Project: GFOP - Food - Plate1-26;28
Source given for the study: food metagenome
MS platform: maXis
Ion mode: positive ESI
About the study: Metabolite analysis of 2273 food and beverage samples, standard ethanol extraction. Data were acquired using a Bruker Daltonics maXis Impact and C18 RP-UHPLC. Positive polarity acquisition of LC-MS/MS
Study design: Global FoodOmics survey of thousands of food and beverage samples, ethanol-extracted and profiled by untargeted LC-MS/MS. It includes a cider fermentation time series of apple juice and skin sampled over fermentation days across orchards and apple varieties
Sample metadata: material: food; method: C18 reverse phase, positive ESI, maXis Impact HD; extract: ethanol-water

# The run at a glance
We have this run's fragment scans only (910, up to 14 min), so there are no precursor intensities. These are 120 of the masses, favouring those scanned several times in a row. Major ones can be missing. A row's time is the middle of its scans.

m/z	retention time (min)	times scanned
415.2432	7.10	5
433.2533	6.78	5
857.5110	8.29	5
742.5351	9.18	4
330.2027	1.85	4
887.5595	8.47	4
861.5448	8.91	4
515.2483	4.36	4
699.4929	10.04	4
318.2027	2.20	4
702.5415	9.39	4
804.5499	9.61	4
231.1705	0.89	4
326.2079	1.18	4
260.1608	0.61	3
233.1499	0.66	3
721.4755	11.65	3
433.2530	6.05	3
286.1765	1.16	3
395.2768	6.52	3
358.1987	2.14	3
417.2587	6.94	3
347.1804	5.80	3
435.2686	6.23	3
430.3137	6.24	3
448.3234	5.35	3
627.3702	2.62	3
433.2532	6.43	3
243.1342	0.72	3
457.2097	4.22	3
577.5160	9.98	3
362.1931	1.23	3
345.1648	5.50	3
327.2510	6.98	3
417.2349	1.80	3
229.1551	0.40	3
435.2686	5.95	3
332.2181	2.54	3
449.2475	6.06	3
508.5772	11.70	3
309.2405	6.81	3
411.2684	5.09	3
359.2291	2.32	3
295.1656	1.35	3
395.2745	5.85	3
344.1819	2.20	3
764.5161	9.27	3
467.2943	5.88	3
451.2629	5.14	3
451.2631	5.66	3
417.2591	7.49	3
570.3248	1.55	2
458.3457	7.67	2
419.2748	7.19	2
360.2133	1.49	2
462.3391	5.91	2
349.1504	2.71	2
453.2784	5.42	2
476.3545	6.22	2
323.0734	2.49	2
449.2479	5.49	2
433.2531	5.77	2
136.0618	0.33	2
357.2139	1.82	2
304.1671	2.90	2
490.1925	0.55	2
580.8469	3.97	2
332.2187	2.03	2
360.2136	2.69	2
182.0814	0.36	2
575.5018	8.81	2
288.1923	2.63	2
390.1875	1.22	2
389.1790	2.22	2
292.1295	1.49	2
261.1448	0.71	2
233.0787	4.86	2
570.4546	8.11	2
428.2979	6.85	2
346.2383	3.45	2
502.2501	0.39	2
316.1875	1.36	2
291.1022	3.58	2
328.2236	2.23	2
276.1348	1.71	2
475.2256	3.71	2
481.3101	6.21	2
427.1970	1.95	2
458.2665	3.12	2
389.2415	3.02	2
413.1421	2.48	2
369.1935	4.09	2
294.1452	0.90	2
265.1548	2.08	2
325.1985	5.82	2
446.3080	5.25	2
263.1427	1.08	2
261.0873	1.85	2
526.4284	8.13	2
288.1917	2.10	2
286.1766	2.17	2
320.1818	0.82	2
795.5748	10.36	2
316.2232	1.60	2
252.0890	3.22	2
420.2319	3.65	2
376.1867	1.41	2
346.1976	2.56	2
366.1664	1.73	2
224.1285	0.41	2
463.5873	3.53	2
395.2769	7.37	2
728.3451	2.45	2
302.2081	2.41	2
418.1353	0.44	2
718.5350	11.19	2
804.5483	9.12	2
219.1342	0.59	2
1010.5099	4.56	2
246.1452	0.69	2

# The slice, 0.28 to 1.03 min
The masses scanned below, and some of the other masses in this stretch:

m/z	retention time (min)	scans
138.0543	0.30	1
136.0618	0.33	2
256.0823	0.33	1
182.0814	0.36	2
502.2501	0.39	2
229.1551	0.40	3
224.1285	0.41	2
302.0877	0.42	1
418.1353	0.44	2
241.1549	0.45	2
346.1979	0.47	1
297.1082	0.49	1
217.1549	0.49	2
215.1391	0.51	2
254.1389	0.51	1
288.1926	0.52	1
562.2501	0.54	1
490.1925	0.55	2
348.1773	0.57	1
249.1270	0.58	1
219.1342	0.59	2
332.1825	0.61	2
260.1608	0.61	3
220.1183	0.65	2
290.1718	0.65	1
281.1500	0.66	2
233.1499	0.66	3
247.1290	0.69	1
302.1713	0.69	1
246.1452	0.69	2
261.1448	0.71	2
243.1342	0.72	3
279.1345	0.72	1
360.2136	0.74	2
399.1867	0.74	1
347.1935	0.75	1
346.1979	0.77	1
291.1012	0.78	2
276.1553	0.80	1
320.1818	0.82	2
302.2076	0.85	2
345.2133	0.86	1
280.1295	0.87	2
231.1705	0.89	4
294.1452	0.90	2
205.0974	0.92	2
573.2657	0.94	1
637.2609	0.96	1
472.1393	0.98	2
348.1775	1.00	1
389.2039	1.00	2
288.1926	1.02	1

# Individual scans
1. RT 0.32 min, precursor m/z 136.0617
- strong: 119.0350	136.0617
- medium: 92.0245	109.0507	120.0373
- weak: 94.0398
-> Composition C5H6N5+; not identified further. Confidence 1.00. Class: Imidazopyrimidines.
Peaks: 92.0245 = C4H2N3+ loss of CH4N2; 94.0398 = C4H4N3+ loss of CH2N2; 109.0507 = C4H5N4+ loss of HCN; 119.0350 = C5H3N4+ loss of NH3; 136.0617 = C5H6N5+ (precursor)

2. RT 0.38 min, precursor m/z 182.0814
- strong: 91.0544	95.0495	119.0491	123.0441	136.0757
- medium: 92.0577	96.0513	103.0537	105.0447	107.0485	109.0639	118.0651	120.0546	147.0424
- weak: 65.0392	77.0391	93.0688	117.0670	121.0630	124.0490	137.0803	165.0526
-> C9H11NO3, seen as [M+H]+. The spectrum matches Tyrosine, NC(Cc1ccc(O)cc1)C(=O)O (MSI level 2). Belongs to Carboxylic acids and derivatives.
Peaks: 65.0392 = C5H5+; 77.0391 = C6H5+ phenyl; 91.0544 = C7H7+ benzyl/tropylium; 93.0688 = C7H9+ loss of C2H3NO3; 95.0495 = C6H7O+ loss of C3H5NO2; 103.0537 = C8H7+ loss of CH5NO3; 107.0485 = C7H7O+ hydroxybenzyl; 109.0639 = C7H9O+ loss of C2H3NO2; 118.0651 = C8H8N+ loss of CH2O2 + H2O; 119.0491 = C8H7O+ loss of CH5NO2; 121.0630 = C8H9O+ loss of CH3NO2; 123.0441 = C7H7O2+ loss of C2H5NO; 136.0757 = C8H10NO+ tyrosine immonium; 147.0424 = C9H7O2+ loss of H2O + NH3; 165.0526 = C9H9O3+ loss of NH3

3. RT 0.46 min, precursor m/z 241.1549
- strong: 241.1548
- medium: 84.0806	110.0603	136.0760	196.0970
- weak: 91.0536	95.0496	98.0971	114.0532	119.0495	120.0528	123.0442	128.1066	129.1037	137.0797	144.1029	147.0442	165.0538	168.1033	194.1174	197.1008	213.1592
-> Composition C12H21N2O3+; not identified further. Confidence 0.98. Class: Carboxylic acids and derivatives.
Peaks: 84.0806 = C5H10N+; 91.0536 = C7H7+; 95.0496 = C6H7O+; 98.0971 = C6H12N+; 110.0603 = C6H8NO+; 114.0532 = C5H8NO2+; 119.0495 = C8H7O+; 123.0442 = C7H7O2+; 128.1066 = C7H14NO+; 129.1037 = C6H13N2O+; 136.0760 = C8H10NO+; 144.1029 = C7H14NO2+ loss of C5H7NO; 168.1033 = C9H14NO2+ loss of C3H7NO; 194.1174 = C11H16NO2+ loss of CH5NO; 196.0970 = C10H14NO3+ loss of C2H7N; 213.1592 = C11H21N2O2+ loss of CO; 241.1548 = C12H21N2O3+ (precursor)

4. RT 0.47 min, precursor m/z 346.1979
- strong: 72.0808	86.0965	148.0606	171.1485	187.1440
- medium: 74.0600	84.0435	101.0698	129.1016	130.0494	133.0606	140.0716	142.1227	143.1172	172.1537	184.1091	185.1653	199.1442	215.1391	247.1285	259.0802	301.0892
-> Likely formula C15H27N3O6 ([M+H]+, ion C15H28N3O6+). Confidence 0.90.
Peaks: 72.0808 = C4H10N+; 74.0600 = C3H8NO+; 84.0435 = C4H6NO+; 86.0965 = C5H12N+; 101.0698 = C4H9N2O+; 129.1016 = C6H13N2O+; 130.0494 = C5H8NO3+; 133.0606 = C4H9N2O3+; 140.0716 = C7H10NO2+; 142.1227 = C8H16NO+; 143.1172 = C7H15N2O+; 148.0606 = C5H10NO4+; 171.1485 = C9H19N2O+; 185.1653 = C10H21N2O+; 187.1440 = C9H19N2O2+; 199.1442 = C10H19N2O2+; 215.1391 = C10H19N2O3+; 247.1285 = C10H19N2O5+ loss of C5H9NO

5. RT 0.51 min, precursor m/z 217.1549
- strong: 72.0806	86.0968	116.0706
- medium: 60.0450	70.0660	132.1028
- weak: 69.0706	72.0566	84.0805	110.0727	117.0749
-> Likely formula C10H20N2O3 ([M+H]+, ion C10H21N2O3+). Confidence 0.96. Class: Carboxylic acids and derivatives.
Peaks: 60.0450 = C2H6NO+; 70.0660 = C4H8N+; 72.0806 = C4H10N+; 84.0805 = C5H10N+; 86.0968 = C5H12N+; 116.0706 = C5H10NO2+; 132.1028 = C6H14NO2+ loss of C4H7NO

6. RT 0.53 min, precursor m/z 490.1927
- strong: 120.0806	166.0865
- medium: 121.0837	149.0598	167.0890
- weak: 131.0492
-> Composition C21H32NO12+; not identified further. Confidence 0.99. Class: Carboxylic acids and derivatives.
Peaks: 120.0806 = C8H10N+; 149.0598 = C9H9O2+; 166.0865 = C9H12NO2+

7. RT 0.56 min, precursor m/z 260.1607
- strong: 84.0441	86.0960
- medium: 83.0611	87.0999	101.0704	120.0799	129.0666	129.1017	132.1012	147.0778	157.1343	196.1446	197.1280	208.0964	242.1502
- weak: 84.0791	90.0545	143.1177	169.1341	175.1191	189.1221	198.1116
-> Likely formula C11H21N3O4 ([M+H]+, ion C11H22N3O4+). Confidence 0.96. Class: Carboxylic acids and derivatives.
Peaks: 83.0611 = C4H7N2+; 84.0441 = C4H6NO+; 86.0960 = C5H12N+; 101.0704 = C4H9N2O+; 120.0799 = C8H10N+; 129.0666 = C5H9N2O2+; 129.1017 = C6H13N2O+; 132.1012 = C6H14NO2+; 143.1177 = C7H15N2O+; 147.0778 = C5H11N2O3+; 157.1343 = C8H17N2O+; 196.1446 = C10H18N3O+ loss of CH2O2 + H2O; 197.1280 = C10H17N2O2+ loss of CH5NO2; 242.1502 = C11H20N3O3+ loss of H2O
Structure candidates for C11H21N3O4 [M+H]+, most likely first: Gln-Ile, CCC(C)C(NC(=O)C(N)CCC(N)=O)C(=O)O (13%); Gln-Leu, CC(C)CC(NC(=O)C(N)CCC(N)=O)C(=O)O (4%); something else (83%)

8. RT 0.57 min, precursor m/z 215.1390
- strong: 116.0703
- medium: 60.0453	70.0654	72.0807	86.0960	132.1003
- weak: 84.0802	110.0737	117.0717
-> Valylproline, C10H18N2O3, [M+H]+, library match (level 2). SMILES CC(C)C(N)C(=O)N1CCCC1C(=O)O. Compound class: Organic acids and derivatives / Carboxylic acids and derivatives.
Peaks: 70.0654 = C4H8N+ pyrrolinium (proline/pyrrolidine immonium); 72.0807 = C4H10N+ valine immonium; 84.0802 = C5H10N+; 86.0960 = C5H12N+; 116.0703 = C5H10NO2+ loss of C5H9NO

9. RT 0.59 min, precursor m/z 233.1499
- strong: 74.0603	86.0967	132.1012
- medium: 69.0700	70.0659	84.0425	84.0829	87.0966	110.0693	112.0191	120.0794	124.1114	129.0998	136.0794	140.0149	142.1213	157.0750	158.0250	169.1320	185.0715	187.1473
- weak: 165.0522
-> Likely formula C10H20N2O4 ([M+H]+, ion C10H21N2O4+). Confidence 0.97. Class: Carboxylic acids and derivatives.
Peaks: 69.0700 = C5H9+; 70.0659 = C4H8N+; 74.0603 = C3H8NO+; 84.0425 = C4H6NO+; 86.0967 = C5H12N+; 120.0794 = C8H10N+; 124.1114 = C8H14N+; 132.1012 = C6H14NO2+; 142.1213 = C8H16NO+ loss of C2H5NO3; 169.1320 = C9H17N2O+ loss of CH2O2 + H2O
Structure candidates for C10H20N2O4 [M+H]+, most likely first: Thr-Ile, CCC(C)C(NC(=O)C(N)C(C)O)C(=O)O (18%); Threonylleucine, CC(C)CC(NC(=O)C(N)C(C)O)C(=O)O (6%); something else (76%)

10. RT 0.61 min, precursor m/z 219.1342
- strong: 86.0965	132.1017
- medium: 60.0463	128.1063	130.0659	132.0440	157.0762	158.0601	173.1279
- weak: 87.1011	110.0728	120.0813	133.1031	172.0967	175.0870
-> Likely formula C9H18N2O4 ([M+H]+, ion C9H19N2O4+). Confidence 0.99. Class: Carboxylic acids and derivatives.
Peaks: 86.0965 = C5H12N+; 120.0813 = C8H10N+; 128.1063 = C7H14NO+ loss of C2H5NO3; 130.0659 = C9H8N+; 132.1017 = C6H14NO2+ loss of C3H5NO2; 173.1279 = C8H17N2O2+ loss of CH2O2

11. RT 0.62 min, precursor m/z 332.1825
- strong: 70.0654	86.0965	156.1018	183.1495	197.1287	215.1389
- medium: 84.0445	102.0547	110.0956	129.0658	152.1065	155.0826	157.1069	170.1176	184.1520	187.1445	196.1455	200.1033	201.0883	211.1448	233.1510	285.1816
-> Likely formula C14H25N3O6 ([M+H]+, ion C14H26N3O6+). Confidence 0.97.
Peaks: 70.0654 = C4H8N+; 84.0445 = C4H6NO+; 86.0965 = C5H12N+; 102.0547 = C4H8NO2+; 110.0956 = C7H12N+; 129.0658 = C5H9N2O2+; 152.1065 = C9H14NO+; 155.0826 = C7H11N2O2+; 156.1018 = C8H14NO2+; 170.1176 = C9H16NO2+; 183.1495 = C10H19N2O+; 187.1445 = C9H19N2O2+; 197.1287 = C10H17N2O2+; 200.1033 = C8H14N3O3+; 211.1448 = C11H19N2O2+; 215.1389 = C10H19N2O3+; 233.1510 = C10H21N2O4+ loss of C4H5NO2

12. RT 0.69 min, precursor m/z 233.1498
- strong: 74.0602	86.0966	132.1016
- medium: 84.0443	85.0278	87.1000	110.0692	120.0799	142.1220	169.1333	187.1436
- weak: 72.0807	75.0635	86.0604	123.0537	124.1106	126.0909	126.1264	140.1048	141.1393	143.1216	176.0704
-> C10H20N2O4, [M+H]+: Threonylleucine or an isomer (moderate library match). CC(C)CC(NC(=O)C(N)C(C)O)C(=O)O The spectrum does not separate it from Thr-Ile (CCC(C)C(NC(=O)C(N)C(C)O)C(=O)O). Compound class: Carboxylic acids and derivatives.
Peaks: 74.0602 = C3H8NO+; 84.0443 = C4H6NO+; 86.0966 = C5H12N+; 132.1016 = C6H14NO2+; 142.1220 = C8H16NO+ loss of C2H5NO3; 169.1333 = C9H17N2O+ loss of CH2O2 + H2O; 187.1436 = C9H19N2O2+ loss of CH2O2

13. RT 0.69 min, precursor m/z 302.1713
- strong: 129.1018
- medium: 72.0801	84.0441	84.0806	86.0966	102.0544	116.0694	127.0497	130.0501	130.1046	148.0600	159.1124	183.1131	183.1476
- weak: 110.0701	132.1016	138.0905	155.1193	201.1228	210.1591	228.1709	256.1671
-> Likely formula C13H23N3O5 ([M+H]+, ion C13H24N3O5+). Confidence 0.80.
Peaks: 72.0801 = C4H10N+; 84.0441 = C4H6NO+; 84.0806 = C5H10N+; 86.0966 = C5H12N+; 102.0544 = C4H8NO2+; 116.0694 = C5H10NO2+; 127.0497 = C5H7N2O2+; 129.1018 = C6H13N2O+; 130.0501 = C5H8NO3+; 132.1016 = C6H14NO2+; 138.0905 = C8H12NO+; 148.0600 = C5H10NO4+; 159.1124 = C7H15N2O2+; 183.1131 = C9H15N2O2+; 183.1476 = C10H19N2O+; 201.1228 = C9H17N2O3+

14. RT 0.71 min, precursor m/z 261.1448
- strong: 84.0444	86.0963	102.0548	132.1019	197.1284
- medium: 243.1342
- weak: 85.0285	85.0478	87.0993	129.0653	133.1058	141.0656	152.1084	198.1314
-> Composition C11H21N2O5+; not identified further. Confidence 1.00. Class: Carboxylic acids and derivatives.
Peaks: 84.0444 = C4H6NO+; 86.0963 = C5H12N+; 102.0548 = C4H8NO2+; 132.1019 = C6H14NO2+; 197.1284 = C10H17N2O2+ loss of CH2O2 + H2O; 243.1342 = C11H19N2O4+ loss of H2O

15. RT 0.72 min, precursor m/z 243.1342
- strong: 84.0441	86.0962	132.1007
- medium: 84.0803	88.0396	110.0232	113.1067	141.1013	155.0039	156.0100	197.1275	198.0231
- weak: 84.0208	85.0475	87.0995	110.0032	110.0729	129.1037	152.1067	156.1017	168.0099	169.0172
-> Composition C11H19N2O4+; not identified further. Confidence 1.00. Class: Carboxylic acids and derivatives.
Peaks: 84.0441 = C4H6NO+; 84.0803 = C5H10N+; 86.0962 = C5H12N+; 88.0396 = C3H6NO2+; 110.0232 = C5H4NO2+; 113.1067 = C6H13N2+; 132.1007 = C6H14NO2+; 141.1013 = C7H13N2O+; 156.1017 = C8H14NO2+ loss of C3H5NO2; 197.1275 = C10H17N2O2+ loss of CH2O2

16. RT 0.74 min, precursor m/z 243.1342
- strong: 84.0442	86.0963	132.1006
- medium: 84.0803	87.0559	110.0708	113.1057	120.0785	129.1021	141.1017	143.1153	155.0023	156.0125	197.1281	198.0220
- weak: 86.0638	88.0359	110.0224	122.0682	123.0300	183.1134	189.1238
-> Composition C11H19N2O4+; not identified further. Confidence 1.00. Class: Carboxylic acids and derivatives.
Peaks: 84.0442 = C4H6NO+; 84.0803 = C5H10N+; 86.0963 = C5H12N+; 87.0559 = C3H7N2O+; 110.0224 = C5H4NO2+; 113.1057 = C6H13N2+; 129.1021 = C6H13N2O+; 132.1006 = C6H14NO2+; 141.1017 = C7H13N2O+; 189.1238 = C8H17N2O3+ loss of C3H2O; 197.1281 = C10H17N2O2+ loss of CH2O2

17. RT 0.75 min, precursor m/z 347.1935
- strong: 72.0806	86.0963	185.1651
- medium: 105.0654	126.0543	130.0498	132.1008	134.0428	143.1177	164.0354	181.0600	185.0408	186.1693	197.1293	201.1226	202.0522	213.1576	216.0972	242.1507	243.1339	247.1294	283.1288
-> Likely formula C14H26N4O6 ([M+H]+, ion C14H27N4O6+). A better scan would help confirm this. Confidence 0.88.
Peaks: 72.0806 = C4H10N+; 86.0963 = C5H12N+; 105.0654 = C3H9N2O2+; 126.0543 = C6H8NO2+; 130.0498 = C5H8NO3+; 132.1008 = C6H14NO2+; 143.1177 = C7H15N2O+; 164.0354 = C8H6NO3+; 181.0600 = C8H9N2O3+; 185.1651 = C10H21N2O+; 197.1293 = C10H17N2O2+; 201.1226 = C9H17N2O3+; 213.1576 = C11H21N2O2+; 216.0972 = C8H14N3O4+; 242.1507 = C11H20N3O3+; 243.1339 = C11H19N2O4+; 247.1294 = C10H19N2O5+; 283.1288 = C13H19N2O5+
Structure candidates for C14H26N4O6 [M+H]+, most likely first: Asn-Thr-Leu, CC(C)CC(NC(=O)C(NC(=O)C(N)CC(N)=O)C(C)O)C(=O)O (14%); Asn-Thr-Ile, CCC(C)C(NC(=O)C(NC(=O)C(N)CC(N)=O)C(C)O)C(=O)O (4%); something else (82%)

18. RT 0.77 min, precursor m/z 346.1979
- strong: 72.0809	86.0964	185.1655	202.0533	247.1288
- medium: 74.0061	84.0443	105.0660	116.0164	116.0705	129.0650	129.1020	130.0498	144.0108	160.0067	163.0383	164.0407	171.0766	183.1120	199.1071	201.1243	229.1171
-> Likely formula C15H27N3O6 ([M+H]+, ion C15H28N3O6+). A better scan would help confirm this. Confidence 0.81.
Peaks: 72.0809 = C4H10N+; 84.0443 = C4H6NO+; 86.0964 = C5H12N+; 105.0660 = C3H9N2O2+; 116.0705 = C5H10NO2+; 129.0650 = C5H9N2O2+; 129.1020 = C6H13N2O+; 130.0498 = C5H8NO3+; 163.0383 = C9H7O3+; 171.0766 = C7H11N2O3+; 183.1120 = C9H15N2O2+; 185.1655 = C10H21N2O+; 199.1071 = C9H15N2O3+; 201.1243 = C9H17N2O3+; 229.1171 = C10H17N2O4+; 247.1288 = C10H19N2O5+ loss of C5H9NO

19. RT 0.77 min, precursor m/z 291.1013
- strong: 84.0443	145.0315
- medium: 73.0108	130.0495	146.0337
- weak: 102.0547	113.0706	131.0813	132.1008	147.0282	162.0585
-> C11H18N2O5S, [M+H]+: Glutamyl-S-allylcysteine or an isomer (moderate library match). C=CCSCC(NC(=O)CCC(N)C(=O)O)C(=O)O. Class: Organic acids and derivatives > Carboxylic acids and derivatives.
Peaks: 73.0108 = C3H5S+; 84.0443 = C4H6NO+; 130.0495 = C5H8NO3+; 145.0315 = C6H9O2S+; 162.0585 = C6H12NO2S+

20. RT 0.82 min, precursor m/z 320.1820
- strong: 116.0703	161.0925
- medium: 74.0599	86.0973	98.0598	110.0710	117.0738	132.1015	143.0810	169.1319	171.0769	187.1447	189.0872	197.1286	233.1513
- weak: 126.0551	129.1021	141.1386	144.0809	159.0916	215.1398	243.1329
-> Likely formula C13H25N3O6 ([M+H]+, ion C13H26N3O6+). Confidence 0.99. Class: Carboxylic acids and derivatives.
Peaks: 74.0599 = C3H8NO+; 86.0973 = C5H12N+; 98.0598 = C5H8NO+; 110.0710 = C5H8N3+; 116.0703 = C5H10NO2+; 126.0551 = C6H8NO2+; 132.1015 = C6H14NO2+; 143.0810 = C6H11N2O2+; 144.0809 = C10H10N+; 159.0916 = C10H11N2+; 161.0925 = C6H13N2O3+; 169.1319 = C9H17N2O+; 171.0769 = C7H11N2O3+; 187.1447 = C9H19N2O2+; 189.0872 = C7H13N2O4+; 197.1286 = C10H17N2O2+; 215.1398 = C10H19N2O3+
Structure candidates for C13H25N3O6 [M+H]+, most likely first: Ser-Thr-Ile, CCC(C)C(NC(=O)C(NC(=O)C(N)CO)C(C)O)C(=O)O (11%); Ser-Thr-Leu, CC(C)CC(NC(=O)C(NC(=O)C(N)CO)C(C)O)C(=O)O (10%); something else (79%)

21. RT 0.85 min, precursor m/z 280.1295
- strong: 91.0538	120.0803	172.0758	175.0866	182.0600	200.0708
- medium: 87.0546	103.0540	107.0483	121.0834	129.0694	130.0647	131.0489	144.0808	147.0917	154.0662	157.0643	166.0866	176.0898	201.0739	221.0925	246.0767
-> Level 3: C13H17N3O4 | [M+H]+ | asparaginyl-phenylalanine or isomer | NC(=O)CC(N)C(=O)NC(Cc1ccccc1)C(=O)O. Belongs to Carboxylic acids and derivatives.
Peaks: 87.0546 = C3H7N2O+; 91.0538 = C7H7+; 103.0540 = C8H7+; 107.0483 = C7H7O+; 120.0803 = C8H10N+; 130.0647 = C9H8N+; 131.0489 = C9H7O+; 147.0917 = C9H11N2+; 157.0643 = C11H9O+; 166.0866 = C9H12NO2+; 172.0758 = C11H10NO+; 175.0866 = C10H11N2O+; 182.0600 = C12H8NO+; 200.0708 = C12H10NO2+; 221.0925 = C11H13N2O3+ loss of C2H5NO

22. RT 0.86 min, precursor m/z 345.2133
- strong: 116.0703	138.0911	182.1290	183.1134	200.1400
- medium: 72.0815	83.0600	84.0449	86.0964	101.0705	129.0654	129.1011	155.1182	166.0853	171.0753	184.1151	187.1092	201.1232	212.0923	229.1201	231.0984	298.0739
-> Likely formula C15H28N4O5 ([M+H]+, ion C15H29N4O5+). Confidence 0.94.
Peaks: 72.0815 = C4H10N+; 83.0600 = C4H7N2+; 84.0449 = C4H6NO+; 86.0964 = C5H12N+; 101.0705 = C4H9N2O+; 116.0703 = C5H10NO2+; 129.0654 = C5H9N2O2+; 129.1011 = C6H13N2O+; 138.0911 = C8H12NO+; 155.1182 = C8H15N2O+; 166.0853 = C9H12NO2+; 171.0753 = C7H11N2O3+; 182.1290 = C9H16N3O+; 183.1134 = C9H15N2O2+; 200.1400 = C9H18N3O2+; 201.1232 = C9H17N2O3+; 212.0923 = C10H14NO4+; 231.0984 = C9H15N2O5+
Structure candidates for C15H28N4O5 [M+H]+, most likely first: Gln-Val-Val, CC(C)C(NC(=O)C(NC(=O)C(N)CCC(N)=O)C(C)C)C(=O)O (45%); Val-Gln-Val, CC(C)C(N)C(=O)NC(CCC(N)=O)C(=O)NC(C(=O)O)C(C)C (5%); something else (50%)

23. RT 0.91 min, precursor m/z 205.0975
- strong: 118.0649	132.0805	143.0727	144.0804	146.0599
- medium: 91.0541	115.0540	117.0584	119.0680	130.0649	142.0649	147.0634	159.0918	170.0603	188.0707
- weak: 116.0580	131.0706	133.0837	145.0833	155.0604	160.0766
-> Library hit: Tryptophan; C11H12N2O2; [M+H]+; NC(Cc1c[nH]c2ccccc12)C(=O)O. Class: Indoles and derivatives.
Peaks: 91.0541 = C7H7+; 115.0540 = C9H7+ loss of C2H6N2O2; 118.0649 = C8H8N+ loss of C3H5NO2; 130.0649 = C9H8N+ indolylmethyl (quinolinium); 132.0805 = C9H10N+ loss of C2H3NO2; 142.0649 = C10H8N+ loss of CH5NO2; 144.0804 = C10H10N+ loss of CH3NO2; 146.0599 = C9H8NO+ loss of C2H5NO; 159.0918 = C10H11N2+ tryptophan immonium; 170.0603 = C11H8NO+ loss of H2O + NH3; 188.0707 = C11H10NO2+ loss of NH3

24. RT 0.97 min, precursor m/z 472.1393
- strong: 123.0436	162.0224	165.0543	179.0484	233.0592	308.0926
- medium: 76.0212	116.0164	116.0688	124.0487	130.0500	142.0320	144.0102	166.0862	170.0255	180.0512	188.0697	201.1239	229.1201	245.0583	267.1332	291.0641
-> Likely formula C19H25N3O9S ([M+H]+, ion C19H26N3O9S+). Confidence 0.99. Class: Carboxylic acids and derivatives.
Peaks: 76.0212 = C2H6NS+; 116.0164 = C4H6NOS+; 116.0688 = C5H10NO2+; 123.0436 = C7H7O2+; 130.0500 = C5H8NO3+; 142.0320 = C6H8NOS+; 144.0102 = C5H6NO2S+; 162.0224 = C5H8NO3S+; 165.0543 = C9H9O3+; 166.0862 = C9H12NO2+; 170.0255 = C7H8NO2S+; 188.0697 = C11H10NO2+; 201.1239 = C9H17N2O3+; 267.1332 = C13H19N2O4+
Structure candidates for C19H25N3O9S [M+H]+, most likely first: O=C(O)CNC(=O)C(CS)NC(=O)CCC(NC(Cc1ccc(O)cc1)C(=O)O)C(=O)O (16%); NC(CCC(=O)NC(CSC(CC(=O)O)c1ccc(O)cc1)C(=O)NCC(=O)O)C(=O)O (in silico) (7%); something else (77%)

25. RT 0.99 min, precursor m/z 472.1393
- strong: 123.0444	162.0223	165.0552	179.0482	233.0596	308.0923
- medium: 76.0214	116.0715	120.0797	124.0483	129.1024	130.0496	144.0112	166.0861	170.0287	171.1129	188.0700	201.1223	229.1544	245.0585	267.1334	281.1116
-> Likely formula C19H25N3O9S ([M+H]+, ion C19H26N3O9S+). Confidence 0.98. Class: Carboxylic acids and derivatives.
Peaks: 76.0214 = C2H6NS+; 116.0715 = C5H10NO2+; 120.0797 = C8H10N+; 123.0444 = C7H7O2+; 129.1024 = C6H13N2O+; 130.0496 = C5H8NO3+; 144.0112 = C5H6NO2S+; 162.0223 = C5H8NO3S+; 165.0552 = C9H9O3+; 166.0861 = C9H12NO2+; 171.1129 = C8H15N2O2+; 188.0700 = C11H10NO2+; 201.1223 = C9H17N2O3+; 229.1544 = C11H21N2O3+; 267.1334 = C13H19N2O4+
Structure candidates for C19H25N3O9S [M+H]+, most likely first: O=C(O)CNC(=O)C(CS)NC(=O)CCC(NC(Cc1ccc(O)cc1)C(=O)O)C(=O)O (16%); NC(CCC(=O)NC(CSC(CC(=O)O)c1ccc(O)cc1)C(=O)NCC(=O)O)C(=O)O (in silico) (7%); something else (77%)

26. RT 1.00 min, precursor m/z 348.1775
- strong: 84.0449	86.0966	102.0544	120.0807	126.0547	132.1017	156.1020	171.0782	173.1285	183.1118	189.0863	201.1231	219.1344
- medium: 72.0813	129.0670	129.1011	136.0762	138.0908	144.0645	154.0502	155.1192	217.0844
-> Likely formula C14H25N3O7 ([M+H]+, ion C14H26N3O7+). Confidence 0.90.
Peaks: 72.0813 = C4H10N+; 84.0449 = C4H6NO+; 86.0966 = C5H12N+; 102.0544 = C4H8NO2+; 120.0807 = C8H10N+; 126.0547 = C6H8NO2+; 129.0670 = C5H9N2O2+; 129.1011 = C6H13N2O+; 132.1017 = C6H14NO2+; 136.0762 = C8H10NO+; 138.0908 = C8H12NO+; 144.0645 = C6H10NO3+; 154.0502 = C7H8NO3+; 155.1192 = C8H15N2O+; 156.1020 = C8H14NO2+; 173.1285 = C8H17N2O2+; 183.1118 = C9H15N2O2+; 189.0863 = C7H13N2O4+; 201.1231 = C9H17N2O3+; 217.0844 = C13H13O3+; 219.1344 = C9H19N2O4+
Structure candidates for C14H25N3O7 [M+H]+, most likely first: Ser-Glu-Ile, CCC(C)C(NC(=O)C(CCC(=O)O)NC(=O)C(N)CO)C(=O)O (15%); Ser-Glu-Leu, CC(C)CC(NC(=O)C(CCC(=O)O)NC(=O)C(N)CO)C(=O)O (7%); something else (78%)

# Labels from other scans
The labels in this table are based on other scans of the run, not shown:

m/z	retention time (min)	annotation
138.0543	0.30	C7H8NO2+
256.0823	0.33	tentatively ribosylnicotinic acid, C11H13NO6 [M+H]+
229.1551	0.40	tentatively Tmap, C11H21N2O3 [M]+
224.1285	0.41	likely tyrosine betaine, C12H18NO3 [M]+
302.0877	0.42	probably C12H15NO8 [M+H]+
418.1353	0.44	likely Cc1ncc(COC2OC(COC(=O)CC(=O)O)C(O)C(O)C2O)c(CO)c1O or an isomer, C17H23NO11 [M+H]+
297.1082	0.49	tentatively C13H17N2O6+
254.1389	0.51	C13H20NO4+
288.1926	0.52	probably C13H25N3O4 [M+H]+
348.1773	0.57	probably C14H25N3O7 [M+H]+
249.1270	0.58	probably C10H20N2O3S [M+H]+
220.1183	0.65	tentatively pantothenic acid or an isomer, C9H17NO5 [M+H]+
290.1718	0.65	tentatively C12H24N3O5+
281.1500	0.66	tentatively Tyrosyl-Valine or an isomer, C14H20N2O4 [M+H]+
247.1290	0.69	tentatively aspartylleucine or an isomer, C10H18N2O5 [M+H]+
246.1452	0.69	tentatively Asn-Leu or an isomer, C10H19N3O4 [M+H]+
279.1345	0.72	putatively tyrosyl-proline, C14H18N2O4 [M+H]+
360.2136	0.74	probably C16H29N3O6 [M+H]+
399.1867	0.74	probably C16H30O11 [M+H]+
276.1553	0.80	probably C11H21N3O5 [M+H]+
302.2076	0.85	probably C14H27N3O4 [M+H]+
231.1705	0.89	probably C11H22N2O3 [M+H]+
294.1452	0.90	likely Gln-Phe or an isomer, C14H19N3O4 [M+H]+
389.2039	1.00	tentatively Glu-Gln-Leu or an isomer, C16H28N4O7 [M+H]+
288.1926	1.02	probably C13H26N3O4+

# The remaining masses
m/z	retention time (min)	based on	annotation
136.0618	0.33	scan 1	C5H6N5+
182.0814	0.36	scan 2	putatively Tyrosine, C9H11NO3 [M+H]+
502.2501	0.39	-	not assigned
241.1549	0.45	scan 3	C12H21N2O3+
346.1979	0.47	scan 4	probably C15H27N3O6 [M+H]+
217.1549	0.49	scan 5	probably C10H20N2O3 [M+H]+
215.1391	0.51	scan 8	putatively Valylproline, C10H18N2O3 [M+H]+
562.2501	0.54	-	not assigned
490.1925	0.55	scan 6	C21H32NO12+
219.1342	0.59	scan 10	probably C9H18N2O4 [M+H]+
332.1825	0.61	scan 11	probably C14H25N3O6 [M+H]+
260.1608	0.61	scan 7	probably C11H21N3O4 [M+H]+
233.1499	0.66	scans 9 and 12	tentatively Threonylleucine or an isomer, C10H20N2O4 [M+H]+
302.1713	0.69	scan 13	probably C13H23N3O5 [M+H]+
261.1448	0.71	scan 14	C11H21N2O5+
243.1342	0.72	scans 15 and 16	C11H19N2O4+
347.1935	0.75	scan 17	probably C14H26N4O6 [M+H]+
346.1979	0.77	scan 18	probably C15H27N3O6 [M+H]+
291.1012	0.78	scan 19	tentatively Glutamyl-S-allylcysteine or an isomer, C11H18N2O5S [M+H]+
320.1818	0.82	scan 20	probably C13H25N3O6 [M+H]+
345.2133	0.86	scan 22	probably C15H28N4O5 [M+H]+
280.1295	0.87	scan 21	tentatively asparaginyl-phenylalanine or an isomer, C13H17N3O4 [M+H]+
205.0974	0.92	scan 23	putatively Tryptophan, C11H12N2O2 [M+H]+
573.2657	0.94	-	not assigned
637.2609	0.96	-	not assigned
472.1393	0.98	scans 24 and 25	probably C19H25N3O9S [M+H]+
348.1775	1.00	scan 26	probably C14H25N3O7 [M+H]+